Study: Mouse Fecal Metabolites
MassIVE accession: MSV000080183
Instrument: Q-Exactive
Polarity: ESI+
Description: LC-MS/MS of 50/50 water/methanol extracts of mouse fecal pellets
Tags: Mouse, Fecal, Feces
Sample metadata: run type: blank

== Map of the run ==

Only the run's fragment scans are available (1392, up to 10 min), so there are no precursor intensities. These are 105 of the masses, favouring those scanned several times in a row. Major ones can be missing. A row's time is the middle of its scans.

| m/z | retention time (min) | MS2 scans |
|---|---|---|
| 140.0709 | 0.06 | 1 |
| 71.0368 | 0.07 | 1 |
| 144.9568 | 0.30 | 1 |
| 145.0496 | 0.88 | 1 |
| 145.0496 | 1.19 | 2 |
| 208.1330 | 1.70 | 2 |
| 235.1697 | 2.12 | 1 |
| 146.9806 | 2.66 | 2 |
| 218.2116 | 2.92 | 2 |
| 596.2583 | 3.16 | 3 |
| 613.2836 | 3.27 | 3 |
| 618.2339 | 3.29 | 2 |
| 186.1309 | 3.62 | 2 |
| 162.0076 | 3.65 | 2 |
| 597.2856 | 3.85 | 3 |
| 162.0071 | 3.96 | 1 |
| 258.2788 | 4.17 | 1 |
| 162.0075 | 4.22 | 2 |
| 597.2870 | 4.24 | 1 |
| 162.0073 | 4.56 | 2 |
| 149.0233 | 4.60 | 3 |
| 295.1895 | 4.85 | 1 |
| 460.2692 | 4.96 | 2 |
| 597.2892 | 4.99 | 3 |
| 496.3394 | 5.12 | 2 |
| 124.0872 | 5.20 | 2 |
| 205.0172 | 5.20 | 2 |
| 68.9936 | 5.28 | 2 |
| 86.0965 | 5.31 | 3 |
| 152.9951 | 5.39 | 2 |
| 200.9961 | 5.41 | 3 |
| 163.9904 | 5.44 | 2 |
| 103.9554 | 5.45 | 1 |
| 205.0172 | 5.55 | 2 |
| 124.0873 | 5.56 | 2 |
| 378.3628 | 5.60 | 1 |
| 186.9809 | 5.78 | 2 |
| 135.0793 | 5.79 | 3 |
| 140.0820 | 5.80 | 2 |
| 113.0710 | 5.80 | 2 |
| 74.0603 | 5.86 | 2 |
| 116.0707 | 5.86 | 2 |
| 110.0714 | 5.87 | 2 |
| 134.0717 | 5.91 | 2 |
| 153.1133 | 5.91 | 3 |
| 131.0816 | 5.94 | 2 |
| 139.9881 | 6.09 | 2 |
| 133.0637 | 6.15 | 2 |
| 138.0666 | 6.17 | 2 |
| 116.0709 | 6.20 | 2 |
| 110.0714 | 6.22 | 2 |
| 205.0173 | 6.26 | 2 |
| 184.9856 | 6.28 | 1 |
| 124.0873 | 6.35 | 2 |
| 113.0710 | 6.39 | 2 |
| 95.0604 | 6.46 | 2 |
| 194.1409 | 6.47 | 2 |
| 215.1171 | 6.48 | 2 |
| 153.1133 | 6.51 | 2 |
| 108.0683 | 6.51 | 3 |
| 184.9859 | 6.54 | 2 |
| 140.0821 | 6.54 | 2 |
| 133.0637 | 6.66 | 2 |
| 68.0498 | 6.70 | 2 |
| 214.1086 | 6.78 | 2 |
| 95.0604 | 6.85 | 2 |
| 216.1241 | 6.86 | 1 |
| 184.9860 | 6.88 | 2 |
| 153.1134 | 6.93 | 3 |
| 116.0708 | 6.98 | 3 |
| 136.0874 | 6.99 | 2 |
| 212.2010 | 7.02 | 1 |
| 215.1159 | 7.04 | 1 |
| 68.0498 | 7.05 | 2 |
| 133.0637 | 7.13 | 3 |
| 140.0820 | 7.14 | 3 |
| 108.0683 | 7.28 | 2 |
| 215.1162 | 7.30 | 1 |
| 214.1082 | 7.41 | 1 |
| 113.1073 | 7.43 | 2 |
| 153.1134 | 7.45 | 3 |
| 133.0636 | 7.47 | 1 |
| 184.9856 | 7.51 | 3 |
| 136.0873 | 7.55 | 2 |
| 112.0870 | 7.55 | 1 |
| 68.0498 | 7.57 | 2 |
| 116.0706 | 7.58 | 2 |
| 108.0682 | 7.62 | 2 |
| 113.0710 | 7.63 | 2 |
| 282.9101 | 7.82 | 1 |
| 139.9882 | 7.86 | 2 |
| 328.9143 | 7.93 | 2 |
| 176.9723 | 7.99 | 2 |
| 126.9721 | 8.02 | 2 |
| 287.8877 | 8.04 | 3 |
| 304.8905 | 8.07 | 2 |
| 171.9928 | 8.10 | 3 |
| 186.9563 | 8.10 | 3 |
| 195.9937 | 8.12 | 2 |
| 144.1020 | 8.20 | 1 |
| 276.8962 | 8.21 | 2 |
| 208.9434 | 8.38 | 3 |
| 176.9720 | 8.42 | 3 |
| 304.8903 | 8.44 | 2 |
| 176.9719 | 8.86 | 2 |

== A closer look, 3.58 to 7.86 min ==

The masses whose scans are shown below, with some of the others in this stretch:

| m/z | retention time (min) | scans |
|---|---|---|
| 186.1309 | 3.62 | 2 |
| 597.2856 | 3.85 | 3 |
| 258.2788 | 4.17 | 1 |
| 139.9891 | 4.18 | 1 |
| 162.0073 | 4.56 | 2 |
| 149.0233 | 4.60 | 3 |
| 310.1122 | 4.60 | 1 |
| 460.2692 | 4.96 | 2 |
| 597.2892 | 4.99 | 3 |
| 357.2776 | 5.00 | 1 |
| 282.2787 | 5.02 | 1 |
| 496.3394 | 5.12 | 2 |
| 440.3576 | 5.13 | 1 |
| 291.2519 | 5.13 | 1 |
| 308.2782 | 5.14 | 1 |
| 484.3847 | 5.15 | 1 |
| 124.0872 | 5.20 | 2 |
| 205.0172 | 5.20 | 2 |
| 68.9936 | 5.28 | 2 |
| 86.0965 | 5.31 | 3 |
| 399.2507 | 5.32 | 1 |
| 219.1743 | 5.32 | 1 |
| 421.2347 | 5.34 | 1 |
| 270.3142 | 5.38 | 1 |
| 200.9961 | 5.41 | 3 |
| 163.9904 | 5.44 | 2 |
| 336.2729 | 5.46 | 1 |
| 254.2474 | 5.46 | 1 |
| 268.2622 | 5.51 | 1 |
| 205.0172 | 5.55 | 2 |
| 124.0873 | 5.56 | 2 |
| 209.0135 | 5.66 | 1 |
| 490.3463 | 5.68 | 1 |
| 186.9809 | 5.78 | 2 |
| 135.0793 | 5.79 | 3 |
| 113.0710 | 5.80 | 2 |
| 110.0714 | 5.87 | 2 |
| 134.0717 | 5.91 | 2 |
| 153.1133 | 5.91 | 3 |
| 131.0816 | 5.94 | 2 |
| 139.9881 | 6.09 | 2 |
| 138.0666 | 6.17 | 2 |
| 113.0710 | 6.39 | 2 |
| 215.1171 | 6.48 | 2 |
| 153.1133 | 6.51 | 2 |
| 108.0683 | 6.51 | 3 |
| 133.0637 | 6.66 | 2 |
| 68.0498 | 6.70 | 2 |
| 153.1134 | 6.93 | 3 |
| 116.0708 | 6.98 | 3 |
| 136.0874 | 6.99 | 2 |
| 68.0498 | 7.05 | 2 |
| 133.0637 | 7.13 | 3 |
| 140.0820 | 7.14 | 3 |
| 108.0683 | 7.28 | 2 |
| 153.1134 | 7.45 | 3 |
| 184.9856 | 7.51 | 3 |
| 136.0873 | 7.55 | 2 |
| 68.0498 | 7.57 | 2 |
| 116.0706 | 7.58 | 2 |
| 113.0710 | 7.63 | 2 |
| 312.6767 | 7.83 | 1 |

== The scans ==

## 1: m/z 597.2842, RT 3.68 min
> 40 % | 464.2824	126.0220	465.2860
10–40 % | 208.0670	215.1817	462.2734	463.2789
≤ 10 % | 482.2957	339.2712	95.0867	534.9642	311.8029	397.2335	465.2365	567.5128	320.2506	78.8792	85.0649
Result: [M+NH4]+ of C26H45NO9S2; best candidate, uncertain: Taurochenodeoxycholic acid 3-sulfate, CC(CCC(=O)NCCS(=O)(=O)O)C1CCC2C3C(O)CC4CC(OS(=O)(=O)O)CCC4(C)C3CCC12C.
Assigned peaks:
482.2957 C23H48NO5S2+
464.2824 C22H42NO9+
463.2789 C25H39N2O6+
339.2712 C21H39OS+
215.1817 C13H27S+
208.0670 C10H12N2OS+•
126.0220 C2H8NO3S+
95.0867 C7H11+
85.0649 C5H9O+
Structure candidates for C26H45NO9S2 [M+NH4]+, most likely first:
Taurochenodeoxycholic acid 3-sulfate, CC(CCC(=O)NCCS(=O)(=O)O)C1CCC2C3C(O)CC4CC(OS(=O)(=O)O)CCC4(C)C3CCC12C 0.60
taurodeoxycholic acid 3-sulfate, CC(CCC(=O)NCCS(=O)(=O)O)C1CCC2C3CCC4CC(OS(=O)(=O)O)CCC4(C)C3CC(O)C12C 0.05
Taurochenodeoxycholic acid 7-sulfate, CC(CCC(=O)NCCS(=O)(=O)O)C1CCC2C3C(OS(=O)(=O)O)CC4CC(O)CCC4(C)C3CCC12C 0.03
not listed 0.32

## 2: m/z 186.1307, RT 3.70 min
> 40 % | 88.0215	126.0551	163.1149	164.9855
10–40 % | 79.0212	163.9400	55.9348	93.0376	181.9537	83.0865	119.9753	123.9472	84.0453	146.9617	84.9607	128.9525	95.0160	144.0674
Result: Ion formula probably C10H20NS+. Much of the strong signal is not assigned to this ion.

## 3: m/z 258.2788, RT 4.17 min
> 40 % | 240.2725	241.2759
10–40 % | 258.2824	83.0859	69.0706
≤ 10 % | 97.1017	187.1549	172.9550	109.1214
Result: Unknown.

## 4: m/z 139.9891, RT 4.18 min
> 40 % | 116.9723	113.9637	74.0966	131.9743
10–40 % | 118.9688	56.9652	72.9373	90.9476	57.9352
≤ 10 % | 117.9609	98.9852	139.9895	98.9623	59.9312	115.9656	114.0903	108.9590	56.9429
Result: Likely inorganic or metal-containing ion.

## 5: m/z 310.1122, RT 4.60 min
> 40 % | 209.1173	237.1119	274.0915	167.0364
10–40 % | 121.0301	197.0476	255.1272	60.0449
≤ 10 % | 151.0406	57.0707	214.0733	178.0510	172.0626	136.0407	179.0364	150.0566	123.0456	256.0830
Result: C11H20NO9+; most likely C11H19NO9 as [M+H]+. No structure assigned. Much of the strong signal is not assigned to this ion.

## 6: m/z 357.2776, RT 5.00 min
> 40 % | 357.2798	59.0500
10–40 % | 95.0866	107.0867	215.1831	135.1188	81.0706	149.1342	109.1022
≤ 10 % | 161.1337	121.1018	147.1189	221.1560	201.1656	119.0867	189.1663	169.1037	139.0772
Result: Ion formula C24H37O2+; adduct and structure open.
Assigned peaks:
357.2798 C24H37O2+ (precursor)
161.1337 C12H17+
121.1018 C9H13+
119.0867 C9H11+
109.1022 C8H13+
107.0867 C8H11+
95.0866 C7H11+
81.0706 C6H9+
59.0500 C3H7O+

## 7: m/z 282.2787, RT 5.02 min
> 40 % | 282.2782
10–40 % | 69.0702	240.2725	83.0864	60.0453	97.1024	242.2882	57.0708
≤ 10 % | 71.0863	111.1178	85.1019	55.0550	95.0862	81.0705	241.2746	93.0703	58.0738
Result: Ion formula C18H36NO+; adduct and structure open.
Assigned peaks:
282.2782 C18H36NO+ (precursor)
111.1178 C8H15+
97.1024 C7H13+
95.0862 C7H11+
93.0703 C7H9+
85.1019 C6H13+
83.0864 C6H11+
81.0705 C6H9+
71.0863 C5H11+
69.0702 C5H9+
60.0453 C2H6NO+
57.0708 C4H9+
55.0550 C4H7+
Structure candidates, most likely first:
N-[(E)-hexadec-2-enyl]acetamide, CCCCCCCCCCCCCC=CCNC(C)=O as [M+H]+ 0.44
N-[(2S,3R)-3-hydroxyhexadecan-2-yl]acetamide, CCCCCCCCCCCCCC(O)C(C)NC(C)=O as [M+H-H2O]+ 0.08
not listed 0.48

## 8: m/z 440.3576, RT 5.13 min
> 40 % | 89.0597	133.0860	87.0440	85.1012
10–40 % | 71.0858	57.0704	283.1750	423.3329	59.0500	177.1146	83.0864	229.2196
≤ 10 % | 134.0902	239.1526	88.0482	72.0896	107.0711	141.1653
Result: C22H50NO7+; most likely C22H46O7 as [M+NH4]+. No structure assigned.
Assigned peaks:
423.3329 C22H47O7+ (NH3 lost)
283.1750 C12H27O7+
177.1146 C11H15NO+•
133.0860 C6H13O3+
89.0597 C4H9O2+
87.0440 C4H7O2+
85.1012 C6H13+
83.0864 C6H11+
71.0858 C5H11+
59.0500 C3H7O+
57.0704 C4H9+
Structure candidates for C22H46O7 [M+NH4]+, most likely first:
CCCCCCCCCCOCCOCCOCCOCCOCCOCCO 0.44
CC(C)CCCCCCCOCCOCCOCCOCCOCCOCCO 0.07
not listed 0.49

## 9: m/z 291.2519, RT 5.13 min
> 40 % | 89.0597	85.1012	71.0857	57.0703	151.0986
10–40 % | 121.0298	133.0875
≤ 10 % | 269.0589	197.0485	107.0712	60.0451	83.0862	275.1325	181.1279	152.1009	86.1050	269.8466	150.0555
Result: [M+H]+ of C16H34O4; a weak lead is 2-[2-(2-decoxyethoxy)ethoxy]ethanol, CCCCCCCCCCOCCOCCOCCO or something close to it.
Assigned peaks:
107.0712 C4H11O3+
85.1012 C6H13+
83.0862 C6H11+
71.0857 C5H11+
57.0703 C4H9+

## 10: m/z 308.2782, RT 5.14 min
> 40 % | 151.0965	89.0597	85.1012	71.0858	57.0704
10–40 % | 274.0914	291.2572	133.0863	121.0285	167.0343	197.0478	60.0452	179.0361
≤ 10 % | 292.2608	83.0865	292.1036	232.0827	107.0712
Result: Comes out with scan 9, and the two masses fit one molecule, C16H34O4, as [M+H]+ there and [M+NH4]+ here. That would make the ion C16H38NO4+.
Assigned peaks:
151.0965 C6H15O4+
107.0712 C4H11O3+
85.1012 C6H13+
83.0865 C6H11+
71.0858 C5H11+
57.0704 C4H9+
Structure candidates for C16H34O4 [M+NH4]+, most likely first:
2-[2-(2-decoxyethoxy)ethoxy]ethanol, CCCCCCCCCCOCCOCCOCCO 0.49
2-[2-[2-(8-methylnonoxy)ethoxy]ethoxy]ethanol, CC(C)CCCCCCCOCCOCCOCCO 0.14
2-[2-[2-(3-methylnonoxy)ethoxy]ethoxy]ethanol, CCCCCCC(C)CCOCCOCCOCCO 0.06
2-[2-[2-(7-methylnonoxy)ethoxy]ethoxy]ethanol, CCC(C)CCCCCCOCCOCCOCCO 0.04
not listed 0.27

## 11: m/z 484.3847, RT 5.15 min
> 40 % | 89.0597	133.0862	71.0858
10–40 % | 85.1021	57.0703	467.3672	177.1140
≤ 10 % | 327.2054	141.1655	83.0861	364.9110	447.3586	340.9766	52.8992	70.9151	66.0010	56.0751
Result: [M+NH4]+ of C24H50O8; a weak lead is CCCCCCCCCCOCCOCCOCCOCCOCCOCCOCCO or something close to it.
Assigned peaks:
177.1140 C11H15NO+•
133.0862 C6H13O3+
89.0597 C4H9O2+
85.1021 C6H13+
83.0861 C6H11+
71.0858 C5H11+
57.0703 C4H9+

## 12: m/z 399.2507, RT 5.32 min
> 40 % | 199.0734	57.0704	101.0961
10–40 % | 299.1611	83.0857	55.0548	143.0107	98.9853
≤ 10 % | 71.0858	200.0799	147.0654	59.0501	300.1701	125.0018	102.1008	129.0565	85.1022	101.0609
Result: Best structure, with high confidence: Tri(butoxyethyl)phosphate, CCCCOCCOP(=O)(OCCOCCCC)OCCOCCCC (C18H39O7P, [M+H]+).
Assigned peaks:
299.1611 C12H28O6P+ (*OP(=O)(OCCOCCCC)OCCOCCCC)
199.0734 C6H16O5P+
147.0654 C6H11O4+
143.0107 C2H8O5P+
101.0961 C6H13O+ (*CCOCCCC)
98.9853 H4O4P+
85.1022 C6H13+
83.0857 C6H11+
71.0858 C5H11+
59.0501 C3H7O+
57.0704 C4H9+ (*CCCC)
55.0548 C4H7+
Structure candidates for C18H39O7P [M+H]+, most likely first:
Tri(butoxyethyl)phosphate, CCCCOCCOP(=O)(OCCOCCCC)OCCOCCCC 0.96
not listed 0.04

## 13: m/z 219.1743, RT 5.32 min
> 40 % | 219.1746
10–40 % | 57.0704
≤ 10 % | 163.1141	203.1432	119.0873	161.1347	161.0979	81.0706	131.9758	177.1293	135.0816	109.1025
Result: C15H23O+; most likely C15H22O as [M+H]+. No structure assigned.
Assigned peaks:
219.1746 C15H23O+ (precursor)
203.1432 C14H19O+ (CH4 lost)
57.0704 C4H9+
Structure candidates, most likely first:
3,5-Di-tert-butylbenzaldehyde, CC(C)(C)c1cc(C=O)cc(C(C)(C)C)c1 as [M+H]+ 0.35
3,5-Di-tert-butyl-4-hydroxybenzyl alcohol, CC(C)(C)c1cc(CO)cc(C(C)(C)C)c1O as [M+H-H2O]+ 0.08
not listed 0.57

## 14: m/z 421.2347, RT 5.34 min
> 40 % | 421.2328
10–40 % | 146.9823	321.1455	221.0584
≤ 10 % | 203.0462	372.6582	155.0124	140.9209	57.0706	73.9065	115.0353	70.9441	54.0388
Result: Comes out with scan 12, and the two masses fit one molecule, C18H39O7P, as [M+H]+ there and [M+Na]+ here. The ion is then C18H39NaO7P+.
Assigned peaks:
421.2328 C18H39NaO7P+ (precursor)
321.1455 C12H27NaO6P+
146.9823 C2H5NaO4P+
57.0706 C4H9+
Structure candidates for C18H39O7P [M+Na]+, most likely first:
Tri(butoxyethyl)phosphate, CCCCOCCOP(=O)(OCCOCCCC)OCCOCCCC 0.17
not listed 0.83

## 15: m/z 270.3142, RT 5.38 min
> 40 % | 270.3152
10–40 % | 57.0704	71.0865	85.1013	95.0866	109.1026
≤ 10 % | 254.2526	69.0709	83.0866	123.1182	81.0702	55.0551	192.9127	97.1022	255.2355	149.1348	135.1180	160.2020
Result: Ion formula C18H40N+; adduct and structure open.
Assigned peaks:
270.3152 C18H40N+ (precursor)
97.1022 C7H13+
85.1013 C6H13+
83.0866 C6H11+
71.0865 C5H11+
69.0709 C5H9+
57.0704 C4H9+
55.0551 C4H7+

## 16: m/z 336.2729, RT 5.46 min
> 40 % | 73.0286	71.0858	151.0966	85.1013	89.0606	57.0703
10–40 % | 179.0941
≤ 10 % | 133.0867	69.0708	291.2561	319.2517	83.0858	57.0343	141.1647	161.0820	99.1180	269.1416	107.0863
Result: C17H38NO5+; most likely C17H34O5 as [M+NH4]+. No structure assigned.
Assigned peaks:
151.0966 C6H15O4+
85.1013 C6H13+
83.0858 C6H11+
73.0286 C3H5O2+
71.0858 C5H11+
69.0708 C5H9+
57.0703 C4H9+
57.0343 C3H5O+
Structure candidates for C17H34O5 [M+NH4]+, most likely first:
CCCCCCCCCCOCCOCCOCCOC=O (in silico) 0.19
not listed 0.81

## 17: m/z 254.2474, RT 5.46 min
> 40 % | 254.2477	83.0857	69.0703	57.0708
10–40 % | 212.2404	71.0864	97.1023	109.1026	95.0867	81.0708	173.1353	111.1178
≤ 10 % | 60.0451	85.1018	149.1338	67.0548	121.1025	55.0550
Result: Ion formula C16H32NO+; adduct and structure open.
Assigned peaks:
254.2477 C16H32NO+ (precursor)
111.1178 C8H15+
97.1023 C7H13+
95.0867 C7H11+
85.1018 C6H13+
83.0857 C6H11+
81.0708 C6H9+
71.0864 C5H11+
69.0703 C5H9+
67.0548 C5H7+
60.0451 C2H6NO+
57.0708 C4H9+
55.0550 C4H7+

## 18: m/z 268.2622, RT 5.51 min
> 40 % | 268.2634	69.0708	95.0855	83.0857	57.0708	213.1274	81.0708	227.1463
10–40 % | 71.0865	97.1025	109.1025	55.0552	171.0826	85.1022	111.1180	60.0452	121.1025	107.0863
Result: Ion formula C17H34NO+; adduct and structure open.
Assigned peaks:
268.2634 C17H34NO+ (precursor)
111.1180 C8H15+
107.0863 C8H11+
95.0855 C7H11+
85.1022 C6H13+
83.0857 C6H11+
81.0708 C6H9+
71.0865 C5H11+
69.0708 C5H9+
60.0452 C2H6NO+
57.0708 C4H9+
55.0552 C4H7+

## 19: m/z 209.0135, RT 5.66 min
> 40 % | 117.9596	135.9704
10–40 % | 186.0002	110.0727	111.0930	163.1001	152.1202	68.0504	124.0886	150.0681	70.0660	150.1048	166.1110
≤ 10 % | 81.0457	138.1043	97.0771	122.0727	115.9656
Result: By mass alone: 81.0457 C4H5N2+.

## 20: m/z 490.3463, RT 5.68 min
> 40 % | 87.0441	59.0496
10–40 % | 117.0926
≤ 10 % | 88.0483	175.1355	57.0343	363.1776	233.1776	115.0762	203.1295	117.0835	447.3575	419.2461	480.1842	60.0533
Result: By mass alone: 87.0441 C4H7O2+, 59.0496 C3H7O+.

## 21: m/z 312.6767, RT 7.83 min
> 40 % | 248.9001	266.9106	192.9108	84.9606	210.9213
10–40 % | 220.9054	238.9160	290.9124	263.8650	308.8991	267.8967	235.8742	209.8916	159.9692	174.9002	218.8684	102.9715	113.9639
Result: Likely inorganic or metal-containing ion.

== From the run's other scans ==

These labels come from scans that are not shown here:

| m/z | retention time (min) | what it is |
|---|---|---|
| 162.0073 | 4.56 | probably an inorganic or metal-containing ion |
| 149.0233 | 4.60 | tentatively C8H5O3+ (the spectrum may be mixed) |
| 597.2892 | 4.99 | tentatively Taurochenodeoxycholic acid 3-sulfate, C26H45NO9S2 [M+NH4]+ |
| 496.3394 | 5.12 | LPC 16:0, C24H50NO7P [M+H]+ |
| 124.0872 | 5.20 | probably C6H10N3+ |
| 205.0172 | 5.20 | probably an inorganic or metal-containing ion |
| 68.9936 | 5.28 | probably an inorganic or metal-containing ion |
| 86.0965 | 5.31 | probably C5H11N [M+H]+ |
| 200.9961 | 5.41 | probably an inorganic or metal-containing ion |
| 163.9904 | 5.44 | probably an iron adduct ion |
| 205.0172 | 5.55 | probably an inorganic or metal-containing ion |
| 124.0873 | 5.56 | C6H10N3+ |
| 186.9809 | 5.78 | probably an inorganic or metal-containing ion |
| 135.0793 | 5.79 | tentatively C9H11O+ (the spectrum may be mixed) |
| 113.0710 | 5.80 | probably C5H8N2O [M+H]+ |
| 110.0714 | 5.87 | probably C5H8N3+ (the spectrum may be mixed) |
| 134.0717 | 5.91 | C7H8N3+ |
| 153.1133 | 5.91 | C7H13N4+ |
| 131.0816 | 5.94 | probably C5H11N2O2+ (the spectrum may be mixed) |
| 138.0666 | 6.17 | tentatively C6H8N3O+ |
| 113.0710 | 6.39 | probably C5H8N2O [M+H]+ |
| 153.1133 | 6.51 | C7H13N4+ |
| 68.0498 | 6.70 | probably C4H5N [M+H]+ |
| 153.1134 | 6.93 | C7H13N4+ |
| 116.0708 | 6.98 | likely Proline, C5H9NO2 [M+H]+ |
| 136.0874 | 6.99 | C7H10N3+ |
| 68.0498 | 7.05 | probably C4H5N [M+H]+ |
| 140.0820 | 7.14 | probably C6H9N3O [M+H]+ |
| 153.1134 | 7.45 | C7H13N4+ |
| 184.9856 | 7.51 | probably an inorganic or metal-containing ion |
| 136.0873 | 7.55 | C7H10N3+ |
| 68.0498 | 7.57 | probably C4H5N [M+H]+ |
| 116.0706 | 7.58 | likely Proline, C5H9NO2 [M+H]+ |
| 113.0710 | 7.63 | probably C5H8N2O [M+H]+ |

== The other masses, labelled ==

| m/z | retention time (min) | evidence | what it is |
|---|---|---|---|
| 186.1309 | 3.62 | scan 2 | tentatively C10H20NS+ (the spectrum may be mixed) |
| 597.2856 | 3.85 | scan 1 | tentatively Taurochenodeoxycholic acid 3-sulfate, C26H45NO9S2 [M+NH4]+ |
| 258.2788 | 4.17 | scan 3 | not assigned |
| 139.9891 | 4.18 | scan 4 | probably an inorganic or metal-containing ion |
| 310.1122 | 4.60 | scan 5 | probably C11H19NO9 [M+H]+ (the spectrum may be mixed) |
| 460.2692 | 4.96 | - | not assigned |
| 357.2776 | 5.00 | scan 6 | C24H37O2+ |
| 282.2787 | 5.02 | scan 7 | C18H36NO+ |
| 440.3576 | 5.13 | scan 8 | probably C22H46O7 [M+NH4]+ |
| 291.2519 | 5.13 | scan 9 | tentatively 2-[2-(2-decoxyethoxy)ethoxy]ethanol or an isomer, C16H34O4 [M+H]+, usually a lab contaminant |
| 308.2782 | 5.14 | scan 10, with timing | probably [M+NH4]+ of the molecule that gives 291.2519 (tentatively 2-[2-(2-decoxyethoxy)ethoxy]ethanol or an isomer), usually a lab contaminant |
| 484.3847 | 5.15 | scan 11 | tentatively CCCCCCCCCCOCCOCCOCCOCCOCCOCCOCCO or an isomer, C24H50O8 [M+NH4]+, usually a lab contaminant |
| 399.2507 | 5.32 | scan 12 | Tri(butoxyethyl)phosphate, C18H39O7P [M+H]+, usually a lab contaminant |
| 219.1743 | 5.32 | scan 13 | probably C15H22O [M+H]+ |
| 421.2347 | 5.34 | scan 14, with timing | probably [M+Na]+ of the molecule that gives 399.2507 (Tri(butoxyethyl)phosphate), usually a lab contaminant |
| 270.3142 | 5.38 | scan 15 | C18H40N+ |
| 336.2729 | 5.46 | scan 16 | probably C17H34O5 [M+NH4]+ |
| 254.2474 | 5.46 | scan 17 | C16H32NO+ |
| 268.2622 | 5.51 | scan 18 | C17H34NO+ |
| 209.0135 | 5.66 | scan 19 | not assigned |
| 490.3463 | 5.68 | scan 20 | not assigned |
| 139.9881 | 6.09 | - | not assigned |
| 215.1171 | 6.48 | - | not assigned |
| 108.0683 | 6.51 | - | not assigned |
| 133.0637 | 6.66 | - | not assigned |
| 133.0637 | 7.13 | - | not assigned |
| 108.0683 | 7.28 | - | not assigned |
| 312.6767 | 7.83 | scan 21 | probably an inorganic or metal-containing ion |

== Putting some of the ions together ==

- At 5.13 min, 2 masses probably come from one molecule, tentatively 2-[2-(2-decoxyethoxy)ethoxy]ethanol or an isomer (C16H34O4), usually a lab contaminant: 291.2519 [M+H]+ and 308.2782 [M+NH4]+.
- At 5.32 min, 2 masses probably come from one molecule, Tri(butoxyethyl)phosphate (C18H39O7P), usually a lab contaminant: 399.2507 [M+H]+ and 421.2347 [M+Na]+.